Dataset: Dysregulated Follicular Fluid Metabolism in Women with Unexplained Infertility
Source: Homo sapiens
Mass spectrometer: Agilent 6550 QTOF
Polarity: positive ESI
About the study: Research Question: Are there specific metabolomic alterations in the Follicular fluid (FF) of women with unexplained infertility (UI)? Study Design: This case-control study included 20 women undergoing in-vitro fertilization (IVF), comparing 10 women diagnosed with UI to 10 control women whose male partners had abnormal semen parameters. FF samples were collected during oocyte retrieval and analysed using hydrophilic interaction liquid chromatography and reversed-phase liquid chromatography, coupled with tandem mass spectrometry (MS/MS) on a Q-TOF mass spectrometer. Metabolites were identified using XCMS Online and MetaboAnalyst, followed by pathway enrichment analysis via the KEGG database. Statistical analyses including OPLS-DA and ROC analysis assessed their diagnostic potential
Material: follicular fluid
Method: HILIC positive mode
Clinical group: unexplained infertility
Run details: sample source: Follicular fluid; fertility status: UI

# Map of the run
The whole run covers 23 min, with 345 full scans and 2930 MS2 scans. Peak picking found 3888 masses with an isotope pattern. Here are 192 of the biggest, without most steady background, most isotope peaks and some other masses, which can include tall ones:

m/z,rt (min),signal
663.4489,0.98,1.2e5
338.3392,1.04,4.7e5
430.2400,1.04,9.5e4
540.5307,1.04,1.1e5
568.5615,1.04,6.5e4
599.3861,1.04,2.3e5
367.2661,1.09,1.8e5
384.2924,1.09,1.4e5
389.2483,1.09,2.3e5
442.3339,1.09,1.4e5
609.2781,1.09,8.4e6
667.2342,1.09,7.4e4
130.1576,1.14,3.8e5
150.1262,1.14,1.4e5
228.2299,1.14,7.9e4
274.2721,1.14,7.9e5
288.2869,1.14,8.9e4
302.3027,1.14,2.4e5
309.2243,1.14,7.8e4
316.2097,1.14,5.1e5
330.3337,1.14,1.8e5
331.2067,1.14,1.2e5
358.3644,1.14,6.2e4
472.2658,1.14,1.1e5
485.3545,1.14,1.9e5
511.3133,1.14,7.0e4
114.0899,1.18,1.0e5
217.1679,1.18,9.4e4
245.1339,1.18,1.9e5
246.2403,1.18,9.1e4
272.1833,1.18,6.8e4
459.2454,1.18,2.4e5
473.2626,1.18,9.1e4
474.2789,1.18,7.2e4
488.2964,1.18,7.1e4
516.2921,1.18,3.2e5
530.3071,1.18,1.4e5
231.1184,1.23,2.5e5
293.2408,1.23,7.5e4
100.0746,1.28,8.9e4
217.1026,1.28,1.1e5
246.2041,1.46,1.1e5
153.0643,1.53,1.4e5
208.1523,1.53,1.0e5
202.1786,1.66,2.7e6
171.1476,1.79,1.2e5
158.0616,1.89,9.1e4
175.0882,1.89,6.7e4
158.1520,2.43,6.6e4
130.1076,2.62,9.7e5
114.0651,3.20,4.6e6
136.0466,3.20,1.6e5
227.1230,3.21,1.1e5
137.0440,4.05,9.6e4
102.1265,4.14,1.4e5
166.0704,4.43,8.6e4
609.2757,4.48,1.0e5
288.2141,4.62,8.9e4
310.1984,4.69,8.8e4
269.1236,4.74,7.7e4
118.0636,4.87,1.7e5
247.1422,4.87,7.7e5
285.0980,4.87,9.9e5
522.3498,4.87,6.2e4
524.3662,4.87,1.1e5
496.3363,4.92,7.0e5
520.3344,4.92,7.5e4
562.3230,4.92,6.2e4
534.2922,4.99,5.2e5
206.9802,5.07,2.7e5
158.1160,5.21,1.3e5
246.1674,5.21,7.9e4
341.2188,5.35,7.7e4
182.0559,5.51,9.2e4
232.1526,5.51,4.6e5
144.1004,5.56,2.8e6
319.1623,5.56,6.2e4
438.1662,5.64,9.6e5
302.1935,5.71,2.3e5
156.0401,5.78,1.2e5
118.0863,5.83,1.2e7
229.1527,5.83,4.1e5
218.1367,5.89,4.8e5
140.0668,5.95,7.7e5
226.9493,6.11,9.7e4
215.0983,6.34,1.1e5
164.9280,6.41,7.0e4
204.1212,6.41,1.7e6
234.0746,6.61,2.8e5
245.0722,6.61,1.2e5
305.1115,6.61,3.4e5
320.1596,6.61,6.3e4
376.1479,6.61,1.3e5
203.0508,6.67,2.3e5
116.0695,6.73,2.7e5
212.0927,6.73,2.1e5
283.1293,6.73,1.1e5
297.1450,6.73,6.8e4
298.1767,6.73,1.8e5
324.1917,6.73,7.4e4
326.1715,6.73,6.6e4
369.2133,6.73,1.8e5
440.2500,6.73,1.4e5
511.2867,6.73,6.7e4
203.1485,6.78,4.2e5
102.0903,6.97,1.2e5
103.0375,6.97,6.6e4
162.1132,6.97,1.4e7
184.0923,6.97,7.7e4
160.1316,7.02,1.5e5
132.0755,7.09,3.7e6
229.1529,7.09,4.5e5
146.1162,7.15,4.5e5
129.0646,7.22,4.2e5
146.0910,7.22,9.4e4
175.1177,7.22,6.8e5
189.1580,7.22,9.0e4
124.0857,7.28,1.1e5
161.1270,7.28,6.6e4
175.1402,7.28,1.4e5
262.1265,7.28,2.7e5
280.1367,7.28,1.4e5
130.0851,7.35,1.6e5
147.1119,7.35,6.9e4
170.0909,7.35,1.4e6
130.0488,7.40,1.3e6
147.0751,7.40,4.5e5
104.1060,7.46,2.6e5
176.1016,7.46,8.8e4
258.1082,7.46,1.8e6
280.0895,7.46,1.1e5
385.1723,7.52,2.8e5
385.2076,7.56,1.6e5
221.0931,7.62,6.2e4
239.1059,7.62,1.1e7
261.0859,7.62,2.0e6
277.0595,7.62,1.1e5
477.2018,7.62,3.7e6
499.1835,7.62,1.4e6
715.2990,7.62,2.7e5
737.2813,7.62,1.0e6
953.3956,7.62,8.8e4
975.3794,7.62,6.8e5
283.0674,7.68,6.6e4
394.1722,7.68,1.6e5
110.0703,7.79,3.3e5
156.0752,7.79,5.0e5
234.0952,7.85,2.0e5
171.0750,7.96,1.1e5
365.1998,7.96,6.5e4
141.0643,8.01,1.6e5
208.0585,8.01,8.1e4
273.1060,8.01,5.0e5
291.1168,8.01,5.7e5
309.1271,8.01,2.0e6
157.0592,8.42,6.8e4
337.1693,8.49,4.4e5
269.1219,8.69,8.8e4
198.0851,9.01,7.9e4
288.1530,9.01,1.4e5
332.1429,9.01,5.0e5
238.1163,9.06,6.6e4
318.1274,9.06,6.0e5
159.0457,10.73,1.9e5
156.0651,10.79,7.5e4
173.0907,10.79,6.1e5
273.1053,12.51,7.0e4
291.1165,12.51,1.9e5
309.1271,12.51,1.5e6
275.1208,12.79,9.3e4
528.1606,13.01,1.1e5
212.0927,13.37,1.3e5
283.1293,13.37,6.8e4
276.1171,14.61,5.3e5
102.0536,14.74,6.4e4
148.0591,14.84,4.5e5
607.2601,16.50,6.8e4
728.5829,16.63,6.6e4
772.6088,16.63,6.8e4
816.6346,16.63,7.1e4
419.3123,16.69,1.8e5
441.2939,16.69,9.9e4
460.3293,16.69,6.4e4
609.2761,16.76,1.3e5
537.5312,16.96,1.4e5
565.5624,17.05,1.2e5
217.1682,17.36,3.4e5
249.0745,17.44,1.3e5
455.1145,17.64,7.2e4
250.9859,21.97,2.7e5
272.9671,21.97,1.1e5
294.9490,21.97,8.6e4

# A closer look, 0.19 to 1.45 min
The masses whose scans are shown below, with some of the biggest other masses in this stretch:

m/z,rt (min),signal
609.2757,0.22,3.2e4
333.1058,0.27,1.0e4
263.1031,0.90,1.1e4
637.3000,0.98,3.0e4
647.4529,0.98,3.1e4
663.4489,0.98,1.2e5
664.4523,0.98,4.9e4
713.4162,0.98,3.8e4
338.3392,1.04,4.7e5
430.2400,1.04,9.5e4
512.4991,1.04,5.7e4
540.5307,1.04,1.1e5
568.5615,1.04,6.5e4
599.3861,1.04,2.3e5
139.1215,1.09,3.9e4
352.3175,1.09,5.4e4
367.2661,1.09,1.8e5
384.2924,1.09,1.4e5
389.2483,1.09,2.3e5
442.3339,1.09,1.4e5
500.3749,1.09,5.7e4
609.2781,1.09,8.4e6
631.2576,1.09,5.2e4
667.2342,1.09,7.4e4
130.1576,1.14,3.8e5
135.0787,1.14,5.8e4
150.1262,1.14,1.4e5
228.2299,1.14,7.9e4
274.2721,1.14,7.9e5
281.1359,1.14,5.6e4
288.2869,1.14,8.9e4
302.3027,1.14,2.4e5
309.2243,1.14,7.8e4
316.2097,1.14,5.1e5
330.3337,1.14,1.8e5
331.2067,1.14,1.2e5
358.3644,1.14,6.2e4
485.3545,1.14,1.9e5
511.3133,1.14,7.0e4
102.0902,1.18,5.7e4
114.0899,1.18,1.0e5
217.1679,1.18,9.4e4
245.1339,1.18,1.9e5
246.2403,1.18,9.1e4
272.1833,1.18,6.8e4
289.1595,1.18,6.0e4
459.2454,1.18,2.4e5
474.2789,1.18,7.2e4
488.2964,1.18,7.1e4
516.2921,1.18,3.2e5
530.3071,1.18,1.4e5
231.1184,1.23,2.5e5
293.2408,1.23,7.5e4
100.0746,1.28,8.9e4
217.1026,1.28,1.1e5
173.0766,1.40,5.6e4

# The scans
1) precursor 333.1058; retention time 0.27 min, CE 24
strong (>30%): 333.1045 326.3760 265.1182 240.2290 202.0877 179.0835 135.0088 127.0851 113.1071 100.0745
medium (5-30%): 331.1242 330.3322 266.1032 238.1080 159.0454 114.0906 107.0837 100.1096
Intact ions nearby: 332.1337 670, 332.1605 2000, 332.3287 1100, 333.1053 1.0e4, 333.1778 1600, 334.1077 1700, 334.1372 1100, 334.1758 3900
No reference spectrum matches. Formula: undetermined. Fragments with one fitting formula: 114.0906 C6H12NO+, 113.1071 C6H13N2+, 107.0837 C8H11+.

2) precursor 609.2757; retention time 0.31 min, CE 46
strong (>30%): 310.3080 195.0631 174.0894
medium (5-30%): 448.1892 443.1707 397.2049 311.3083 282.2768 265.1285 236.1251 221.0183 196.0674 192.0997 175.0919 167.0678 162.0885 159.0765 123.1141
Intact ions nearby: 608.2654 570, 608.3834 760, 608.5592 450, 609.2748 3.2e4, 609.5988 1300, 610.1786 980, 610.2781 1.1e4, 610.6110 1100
Level 3: C33H40N2O9 | [M+H]+ | Reserpine or isomer | COC(=O)C1C2CC3c4[nH]c5cc(OC)ccc5c4CCN3CC2CC(OC(=O)c2cc(OC)c(OC)c(OC)c2)C1OC. (Alkaloids and derivatives > Yohimbine alkaloids).
Peak assignments: 174.0894 C11H12NO+; 192.0997 C11H14NO2+; 195.0631 C10H11O4+; 236.1251 C13H18NO3+

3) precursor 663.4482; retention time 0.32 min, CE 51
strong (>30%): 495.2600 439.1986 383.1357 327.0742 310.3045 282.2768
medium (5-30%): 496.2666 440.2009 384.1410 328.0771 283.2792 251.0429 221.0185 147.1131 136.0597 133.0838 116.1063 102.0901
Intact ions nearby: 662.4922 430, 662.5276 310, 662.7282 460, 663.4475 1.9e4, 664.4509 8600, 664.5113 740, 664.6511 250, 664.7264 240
Composition C42H64O4P+; not identified further.
Peak assignments: 327.0742 C18H16O4P+; 383.1357 C22H24O4P+; 439.1986 C26H32O4P+; 495.2600 C30H40O4P+; 496.2666 C30H41O4P+•
Chance of each structure for C42H63O4P [M+H]+: Tris(2,4-di-tert-butylphenyl)phosphate, CC(C)(C)c1ccc(OP(=O)(Oc2ccc(C(C)(C)C)cc2C(C)(C)C)Oc2ccc(C(C)(C)C)cc2C(C)(C)C)c(C(C)(C)C)c1 (10%); other (90%)

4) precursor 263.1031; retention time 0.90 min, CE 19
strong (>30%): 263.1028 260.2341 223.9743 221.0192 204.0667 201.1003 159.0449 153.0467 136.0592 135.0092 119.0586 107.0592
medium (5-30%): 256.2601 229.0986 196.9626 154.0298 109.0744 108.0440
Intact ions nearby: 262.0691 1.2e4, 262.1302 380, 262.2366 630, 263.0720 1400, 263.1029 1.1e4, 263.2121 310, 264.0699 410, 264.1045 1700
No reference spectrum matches. Formula: undetermined. Fragments with one fitting formula: 119.0586 C7H7N2+, 109.0744 C6H9N2+, 108.0440 C6H6NO+, 107.0592 C6H7N2+.

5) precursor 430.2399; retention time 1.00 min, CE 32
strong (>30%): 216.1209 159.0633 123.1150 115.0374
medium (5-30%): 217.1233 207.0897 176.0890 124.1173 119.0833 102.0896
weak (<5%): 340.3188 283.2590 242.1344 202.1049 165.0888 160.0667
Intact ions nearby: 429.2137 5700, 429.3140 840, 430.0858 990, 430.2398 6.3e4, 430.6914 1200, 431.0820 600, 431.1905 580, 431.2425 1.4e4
Tentatively COC(=O)CCC(=O)OCCN1C(C)(C)CC(OC(=O)CCC(=O)OC)CC1(C)C or a related isomer (C21H35NO8, [M+H]+).
Peak assignments: 102.0896 C5H12NO+; 115.0374 C5H7O3+; 123.1150 C9H15+; 159.0633 C7H11O4+; 165.0888 C10H13O2+; 202.1049 C9H16NO4+; 216.1209 C10H18NO4+
Chance of each structure for C21H35NO8 [M+H]+: COC(=O)CCC(=O)OCCN1C(C)(C)CC(OC(=O)CCC(=O)OC)CC1(C)C (44%); other (56%)

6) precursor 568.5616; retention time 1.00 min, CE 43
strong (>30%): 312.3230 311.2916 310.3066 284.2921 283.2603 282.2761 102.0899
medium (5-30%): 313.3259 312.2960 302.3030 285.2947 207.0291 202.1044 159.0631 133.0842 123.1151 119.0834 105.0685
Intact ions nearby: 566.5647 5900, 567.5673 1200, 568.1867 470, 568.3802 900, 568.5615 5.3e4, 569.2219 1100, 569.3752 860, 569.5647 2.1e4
Ion formula probably C36H74NO3+. This scan alone may not settle the call.
Peak assignments: 102.0899 C5H12NO+; 105.0685 C8H9+; 123.1151 C9H15+; 282.2761 C18H36NO+; 283.2603 C18H35O2+; 284.2921 C18H38NO+; 302.3030 C18H40NO2+; 310.3066 C20H40NO+; 311.2916 C20H39O2+; 312.3230 C20H42NO+

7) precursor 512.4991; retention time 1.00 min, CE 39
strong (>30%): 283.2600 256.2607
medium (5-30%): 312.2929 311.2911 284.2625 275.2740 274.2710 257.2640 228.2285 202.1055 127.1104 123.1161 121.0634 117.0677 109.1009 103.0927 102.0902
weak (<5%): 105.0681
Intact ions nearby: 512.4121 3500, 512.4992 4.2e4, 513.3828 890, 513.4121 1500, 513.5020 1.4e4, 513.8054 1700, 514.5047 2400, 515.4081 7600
Composition C32H66NO3+; not identified further.
Peak assignments: 102.0902 C5H12NO+; 105.0681 C8H9+; 109.1009 C8H13+; 121.0634 C8H9O+; 123.1161 C9H15+; 127.1104 C8H15O+; 256.2607 C16H34NO+; 274.2710 C16H36NO2+; 283.2600 C18H35O2+; 311.2911 C20H39O2+

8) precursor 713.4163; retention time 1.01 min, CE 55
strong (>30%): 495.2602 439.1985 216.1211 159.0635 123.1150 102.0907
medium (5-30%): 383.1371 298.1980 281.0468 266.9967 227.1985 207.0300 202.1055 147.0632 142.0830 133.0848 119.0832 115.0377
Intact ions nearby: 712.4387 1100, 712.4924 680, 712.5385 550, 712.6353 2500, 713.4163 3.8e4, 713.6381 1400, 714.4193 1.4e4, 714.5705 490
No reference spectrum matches. Formula: undetermined. Fragments with one fitting formula: 123.1150 C9H15+, 115.0377 C5H7O3+, 102.0907 C5H12NO+.

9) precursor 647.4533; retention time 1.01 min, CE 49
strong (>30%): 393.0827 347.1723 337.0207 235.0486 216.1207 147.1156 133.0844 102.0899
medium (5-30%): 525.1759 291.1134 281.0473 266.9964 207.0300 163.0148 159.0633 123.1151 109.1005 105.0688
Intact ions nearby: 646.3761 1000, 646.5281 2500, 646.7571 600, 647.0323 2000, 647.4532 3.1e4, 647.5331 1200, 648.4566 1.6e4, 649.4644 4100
Ion formula probably C42H64O3P+. This spectrum alone may not be enough to confirm it.

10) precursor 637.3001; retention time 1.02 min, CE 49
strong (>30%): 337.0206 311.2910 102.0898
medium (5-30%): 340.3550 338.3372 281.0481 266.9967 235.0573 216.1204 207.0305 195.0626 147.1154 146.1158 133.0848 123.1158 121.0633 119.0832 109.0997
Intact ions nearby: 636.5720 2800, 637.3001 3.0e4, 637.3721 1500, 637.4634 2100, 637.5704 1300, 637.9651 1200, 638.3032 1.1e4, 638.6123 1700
Ion formula probably C33H51O8P2+. This scan alone may not settle the call.
Peak assignments: 109.0997 C8H13+; 121.0633 C8H9O+; 123.1158 C9H15+; 147.1154 C11H15+; 195.0626 C10H11O4+; 235.0573 C12H11O5+; 311.2910 C20H39O2+; 337.0206 C11H15O8P2+
Chance of each structure for C33H50O8P2 [M+H]+: CC(C)(C)c1ccc(OP2(=O)OCC3(CO2)COP(=O)(Oc2ccc(C(C)(C)C)cc2C(C)(C)C)OC3)c(C(C)(C)C)c1 (19%); CC(C)(C)c1cccc(C(C)(C)C)c1OP1(=O)OCC2(CO1)COP(=O)(Oc1c(C(C)(C)C)cccc1C(C)(C)C)OC2 (in silico) (5%); other (76%)

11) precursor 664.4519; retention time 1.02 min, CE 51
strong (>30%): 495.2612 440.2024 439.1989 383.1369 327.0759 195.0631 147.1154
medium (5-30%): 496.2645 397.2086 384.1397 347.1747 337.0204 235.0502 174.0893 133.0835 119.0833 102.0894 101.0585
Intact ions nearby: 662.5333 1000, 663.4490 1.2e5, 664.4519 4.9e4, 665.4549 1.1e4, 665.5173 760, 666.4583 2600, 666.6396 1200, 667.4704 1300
Tentatively Tris(2,4-di-tert-butylphenyl)phosphate, CC(C)(C)c1ccc(OP(=O)(Oc2ccc(C(C)(C)C)cc2C(C)(C)C)Oc2ccc(C(C)(C)C)cc2C(C)(C)C)c(C(C)(C)C)c1 or a related isomer (C42H63O4P, [M+H]+). What was isolated is the M+1 isotope of that ion.

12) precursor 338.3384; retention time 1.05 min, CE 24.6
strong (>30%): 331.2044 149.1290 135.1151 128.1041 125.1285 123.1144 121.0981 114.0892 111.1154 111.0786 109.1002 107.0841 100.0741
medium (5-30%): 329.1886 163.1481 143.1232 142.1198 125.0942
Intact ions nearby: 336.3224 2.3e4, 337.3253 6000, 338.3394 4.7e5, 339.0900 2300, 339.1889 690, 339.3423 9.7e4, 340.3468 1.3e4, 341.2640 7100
Ion formula probably C22H44NO+. This scan alone may not settle the call. Some main peaks are unassigned, so the spectrum may be mixed.

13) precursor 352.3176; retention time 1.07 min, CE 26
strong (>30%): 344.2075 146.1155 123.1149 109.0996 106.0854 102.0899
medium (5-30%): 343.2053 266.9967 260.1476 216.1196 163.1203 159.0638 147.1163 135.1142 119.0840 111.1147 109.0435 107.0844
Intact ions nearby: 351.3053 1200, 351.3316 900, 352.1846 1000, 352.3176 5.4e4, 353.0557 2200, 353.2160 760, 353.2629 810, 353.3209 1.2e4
Ion formula probably C22H42NO2+.
Peak assignments: 102.0899 C5H12NO+; 106.0854 C4H12NO2+; 107.0844 C8H11+; 109.0996 C8H13+; 119.0840 C9H11+; 123.1149 C9H15+; 146.1155 C7H16NO2+

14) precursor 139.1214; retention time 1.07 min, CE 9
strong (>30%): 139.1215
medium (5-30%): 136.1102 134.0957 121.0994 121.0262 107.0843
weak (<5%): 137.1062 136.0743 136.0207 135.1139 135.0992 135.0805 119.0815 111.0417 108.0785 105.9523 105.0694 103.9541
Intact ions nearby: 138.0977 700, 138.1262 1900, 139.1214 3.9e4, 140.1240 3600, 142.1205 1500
Ion formula probably C8H15N2+. This scan alone may not settle the call.

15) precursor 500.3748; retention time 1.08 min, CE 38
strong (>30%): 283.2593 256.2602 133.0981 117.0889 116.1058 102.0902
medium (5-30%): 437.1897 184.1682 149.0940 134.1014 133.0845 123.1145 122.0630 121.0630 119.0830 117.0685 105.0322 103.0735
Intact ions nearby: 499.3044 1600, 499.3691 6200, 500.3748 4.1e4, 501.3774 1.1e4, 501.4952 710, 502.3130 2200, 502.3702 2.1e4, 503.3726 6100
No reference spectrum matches. Formula: undetermined. Fragments with one fitting formula: 117.0685 C9H9+.

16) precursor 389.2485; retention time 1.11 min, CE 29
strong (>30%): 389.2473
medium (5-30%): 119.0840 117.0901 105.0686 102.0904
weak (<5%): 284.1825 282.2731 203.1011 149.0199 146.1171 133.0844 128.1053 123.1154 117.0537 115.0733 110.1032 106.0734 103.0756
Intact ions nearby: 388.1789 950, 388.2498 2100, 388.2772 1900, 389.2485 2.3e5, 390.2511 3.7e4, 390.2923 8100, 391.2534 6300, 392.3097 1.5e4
The ion is best explained as C16H33N6O5+.
Peak assignments: 102.0904 C5H12NO+; 105.0686 C8H9+; 117.0537 C5H9O3+; 117.0901 C6H13O2+; 119.0840 C9H11+; 123.1154 C9H15+; 128.1053 C7H14NO+; 133.0844 C6H13O3+; 146.1171 C7H16NO2+; 389.2473 precursor

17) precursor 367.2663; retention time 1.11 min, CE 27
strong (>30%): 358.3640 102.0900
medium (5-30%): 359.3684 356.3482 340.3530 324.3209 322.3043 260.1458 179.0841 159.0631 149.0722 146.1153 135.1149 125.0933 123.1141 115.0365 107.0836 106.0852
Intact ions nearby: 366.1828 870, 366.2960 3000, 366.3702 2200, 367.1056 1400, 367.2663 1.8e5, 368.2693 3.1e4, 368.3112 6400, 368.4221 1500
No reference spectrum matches. Formula: undetermined. Fragments with one fitting formula: 135.1149 C10H15+, 106.0852 C4H12NO2+.

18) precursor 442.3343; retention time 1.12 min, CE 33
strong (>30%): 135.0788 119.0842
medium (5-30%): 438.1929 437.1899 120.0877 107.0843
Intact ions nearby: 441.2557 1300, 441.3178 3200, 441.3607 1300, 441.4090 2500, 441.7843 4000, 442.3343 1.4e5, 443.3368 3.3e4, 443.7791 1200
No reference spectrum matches. Formula: undetermined. Fragments with one fitting formula: 119.0842 C9H11+, 107.0843 C8H11+.

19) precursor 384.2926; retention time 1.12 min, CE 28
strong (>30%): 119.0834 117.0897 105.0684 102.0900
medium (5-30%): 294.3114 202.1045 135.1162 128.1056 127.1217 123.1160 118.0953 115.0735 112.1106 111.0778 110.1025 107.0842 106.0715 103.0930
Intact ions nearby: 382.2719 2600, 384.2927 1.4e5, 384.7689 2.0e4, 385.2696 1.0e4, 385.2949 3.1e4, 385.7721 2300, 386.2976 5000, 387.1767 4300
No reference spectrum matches. Formula: undetermined. Fragments with one fitting formula: 135.1162 C10H15+, 127.1217 C7H15N2+, 123.1160 C9H15+, 112.1106 C7H14N+, 107.0842 C8H11+, 105.0684 C8H9+.

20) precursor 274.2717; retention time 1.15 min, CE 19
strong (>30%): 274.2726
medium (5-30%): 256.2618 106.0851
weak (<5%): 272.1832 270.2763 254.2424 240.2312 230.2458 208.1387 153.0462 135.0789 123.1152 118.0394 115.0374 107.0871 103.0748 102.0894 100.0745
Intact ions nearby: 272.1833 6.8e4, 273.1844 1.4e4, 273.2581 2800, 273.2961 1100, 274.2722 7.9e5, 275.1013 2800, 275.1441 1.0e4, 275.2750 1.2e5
Ion formula probably C16H36NO2+.
Peak assignments: 100.0745 C5H10NO+; 103.0748 C5H11O2+; 106.0851 C4H12NO2+; 123.1152 C9H15+; 230.2458 C14H32NO+ (C2H4O lost); 240.2312 C15H30NO+; 256.2618 C16H34NO+ (H2O lost); 274.2726 precursor
Chance of each structure: Palmitic acid, CCCCCCCCCCCCCCCC(=O)O as [M+NH4]+ (25%); Lauryldiethanolamine, CCCCCCCCCCCCN(CCO)CCO as [M+H]+ (9%); other (66%)

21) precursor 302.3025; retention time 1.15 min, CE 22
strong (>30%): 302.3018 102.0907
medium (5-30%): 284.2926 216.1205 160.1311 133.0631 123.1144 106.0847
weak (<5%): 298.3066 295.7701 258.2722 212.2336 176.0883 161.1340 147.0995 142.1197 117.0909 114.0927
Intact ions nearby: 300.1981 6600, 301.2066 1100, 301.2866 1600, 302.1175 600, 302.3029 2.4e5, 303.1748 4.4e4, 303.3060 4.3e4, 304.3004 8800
Composition C18H40NO2+; not identified further.
Peak assignments: 117.0909 C6H13O2+; 160.1311 C8H18NO2+; 284.2926 C18H38NO+ (H2O lost); 302.3018 precursor

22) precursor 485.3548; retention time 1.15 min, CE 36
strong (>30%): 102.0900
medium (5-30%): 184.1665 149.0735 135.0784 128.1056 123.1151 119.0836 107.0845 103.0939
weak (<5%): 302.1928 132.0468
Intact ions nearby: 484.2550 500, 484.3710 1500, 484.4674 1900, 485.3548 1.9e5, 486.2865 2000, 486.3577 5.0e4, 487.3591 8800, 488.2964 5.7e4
Tentatively CC1(C)CC(OC(=O)CCC(=O)OC2CC(C)(C)N(CCO)C(C)(C)C2)CC(C)(C)N1CCO or a related isomer (C26H48N2O6, [M+H]+).
Peak assignments: 102.0900 C5H12NO+; 107.0845 C8H11+; 119.0836 C9H11+; 123.1151 C9H15+; 128.1056 C7H14NO+; 135.0784 C9H11O+; 302.1928 C15H28NO5+
Chance of each structure for C26H48N2O6 [M+H]+: CC1(C)CC(OC(=O)CCC(=O)OC2CC(C)(C)N(CCO)C(C)(C)C2)CC(C)(C)N1CCO (39%); CCON1C(C)(C)CC(OC(=O)CCC(=O)OC2CC(C)(C)N(OCC)C(C)(C)C2)CC1(C)C (4%); other (57%)

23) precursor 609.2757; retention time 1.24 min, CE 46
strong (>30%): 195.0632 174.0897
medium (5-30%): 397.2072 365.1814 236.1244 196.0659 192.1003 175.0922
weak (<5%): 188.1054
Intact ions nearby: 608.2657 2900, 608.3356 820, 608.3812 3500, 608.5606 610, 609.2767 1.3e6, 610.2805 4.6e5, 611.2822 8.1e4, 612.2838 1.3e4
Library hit: Reserpine; C33H40N2O9; [M+H]+; COC(=O)C1C2CC3c4[nH]c5cc(OC)ccc5c4CCN3CC2CC(OC(=O)c2cc(OC)c(OC)c(OC)c2)C1OC. Belongs to Alkaloids and derivatives / Yohimbine alkaloids.
Peak assignments: 174.0897 C11H12NO+; 188.1054 C12H14NO+; 192.1003 C11H14NO2+; 195.0632 C10H11O4+; 365.1814 C22H25N2O3+; 397.2072 C23H29N2O4+

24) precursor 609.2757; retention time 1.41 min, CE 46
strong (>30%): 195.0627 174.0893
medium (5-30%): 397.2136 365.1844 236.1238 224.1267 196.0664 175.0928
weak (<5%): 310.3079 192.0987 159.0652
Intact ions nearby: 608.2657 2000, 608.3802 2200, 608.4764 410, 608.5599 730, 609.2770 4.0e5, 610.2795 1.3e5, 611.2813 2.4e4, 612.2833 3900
[M+H]+, C33H40N2O9, COC(=O)C1C2CC3c4[nH]c5cc(OC)ccc5c4CCN3CC2CC(OC(=O)c2cc(OC)c(OC)c(OC)c2)C1OC, Reserpine [level 2]. Class: Yohimbine alkaloids.
Peak assignments: 174.0893 C11H12NO+; 195.0627 C10H11O4+; 224.1267 C12H18NO3+; 365.1844 C22H25N2O3+

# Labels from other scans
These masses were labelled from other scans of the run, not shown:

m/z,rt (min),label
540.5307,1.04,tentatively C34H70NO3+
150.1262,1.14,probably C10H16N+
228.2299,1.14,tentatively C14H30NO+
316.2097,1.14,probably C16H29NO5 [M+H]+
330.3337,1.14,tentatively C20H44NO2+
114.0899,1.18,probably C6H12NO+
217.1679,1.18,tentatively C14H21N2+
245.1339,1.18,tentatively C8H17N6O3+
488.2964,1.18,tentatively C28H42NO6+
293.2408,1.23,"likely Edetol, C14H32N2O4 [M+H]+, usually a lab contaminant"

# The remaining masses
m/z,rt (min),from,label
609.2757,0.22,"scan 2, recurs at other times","tentatively Reserpine or an isomer, C33H40N2O9 [M+H]+, often an added standard (perhaps background, or a peak's tail)"
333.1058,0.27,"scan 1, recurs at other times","unknown (perhaps background, or a peak's tail)"
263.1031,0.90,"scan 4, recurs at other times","unknown (perhaps background, or a peak's tail)"
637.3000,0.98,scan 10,tentatively C33H51O8P2+
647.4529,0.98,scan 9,tentatively C42H64O3P+
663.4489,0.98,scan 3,C42H64O4P+
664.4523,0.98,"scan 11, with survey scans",probably an isotope peak of 663.4489
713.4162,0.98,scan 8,unknown
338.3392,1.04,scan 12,tentatively C22H44NO+ (the spectrum may be mixed)
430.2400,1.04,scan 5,"tentatively COC(=O)CCC(=O)OCCN1C(C)(C)CC(OC(=O)CCC(=O)OC)CC1(C)C or an isomer, C21H35NO8 [M+H]+, usually a lab contaminant"
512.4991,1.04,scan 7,C32H66NO3+
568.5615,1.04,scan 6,tentatively C36H74NO3+
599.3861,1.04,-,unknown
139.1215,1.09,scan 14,tentatively C8H15N2+
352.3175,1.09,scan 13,tentatively C22H42NO2+
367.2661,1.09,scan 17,unknown
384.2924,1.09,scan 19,unknown
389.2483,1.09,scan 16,C16H33N6O5+
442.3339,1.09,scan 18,unknown
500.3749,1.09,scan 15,unknown
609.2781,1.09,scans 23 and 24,"putatively Reserpine, C33H40N2O9 [M+H]+, often an added standard"
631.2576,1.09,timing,"probably [M+Na]+ of the molecule that gives 609.2781 (putatively Reserpine), often an added standard"
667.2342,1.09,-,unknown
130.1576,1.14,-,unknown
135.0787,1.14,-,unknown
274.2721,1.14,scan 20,tentatively C16H36NO2+
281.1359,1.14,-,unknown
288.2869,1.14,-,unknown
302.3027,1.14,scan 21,C18H40NO2+
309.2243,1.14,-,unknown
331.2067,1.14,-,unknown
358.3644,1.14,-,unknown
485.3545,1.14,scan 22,"tentatively CC1(C)CC(OC(=O)CCC(=O)OC2CC(C)(C)N(CCO)C(C)(C)C2)CC(C)(C)N1CCO or an isomer, C26H48N2O6 [M+H]+, usually a lab contaminant"
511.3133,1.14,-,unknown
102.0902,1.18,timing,"probably an in-source fragment of the molecule that gives 485.3545 (C26H48N2O6), usually a lab contaminant"
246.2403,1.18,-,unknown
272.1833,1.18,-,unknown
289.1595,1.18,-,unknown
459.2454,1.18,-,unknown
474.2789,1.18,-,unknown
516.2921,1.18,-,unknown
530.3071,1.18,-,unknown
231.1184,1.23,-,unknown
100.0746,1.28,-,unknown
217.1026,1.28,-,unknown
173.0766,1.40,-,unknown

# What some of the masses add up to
- At 1.09 min, 2 masses probably come from one molecule, putatively Reserpine (C33H40N2O9), often an added standard: 609.2781 [M+H]+ and 631.2576 [M+Na]+.
- At 1.14 min, 2 masses probably come from one molecule, tentatively CC1(C)CC(OC(=O)CCC(=O)OC2CC(C)(C)N(CCO)C(C)(C)C2)CC(C)(C)N1CCO or an isomer (C26H48N2O6), usually a lab contaminant: 485.3545 [M+H]+ and 102.0902 fragment.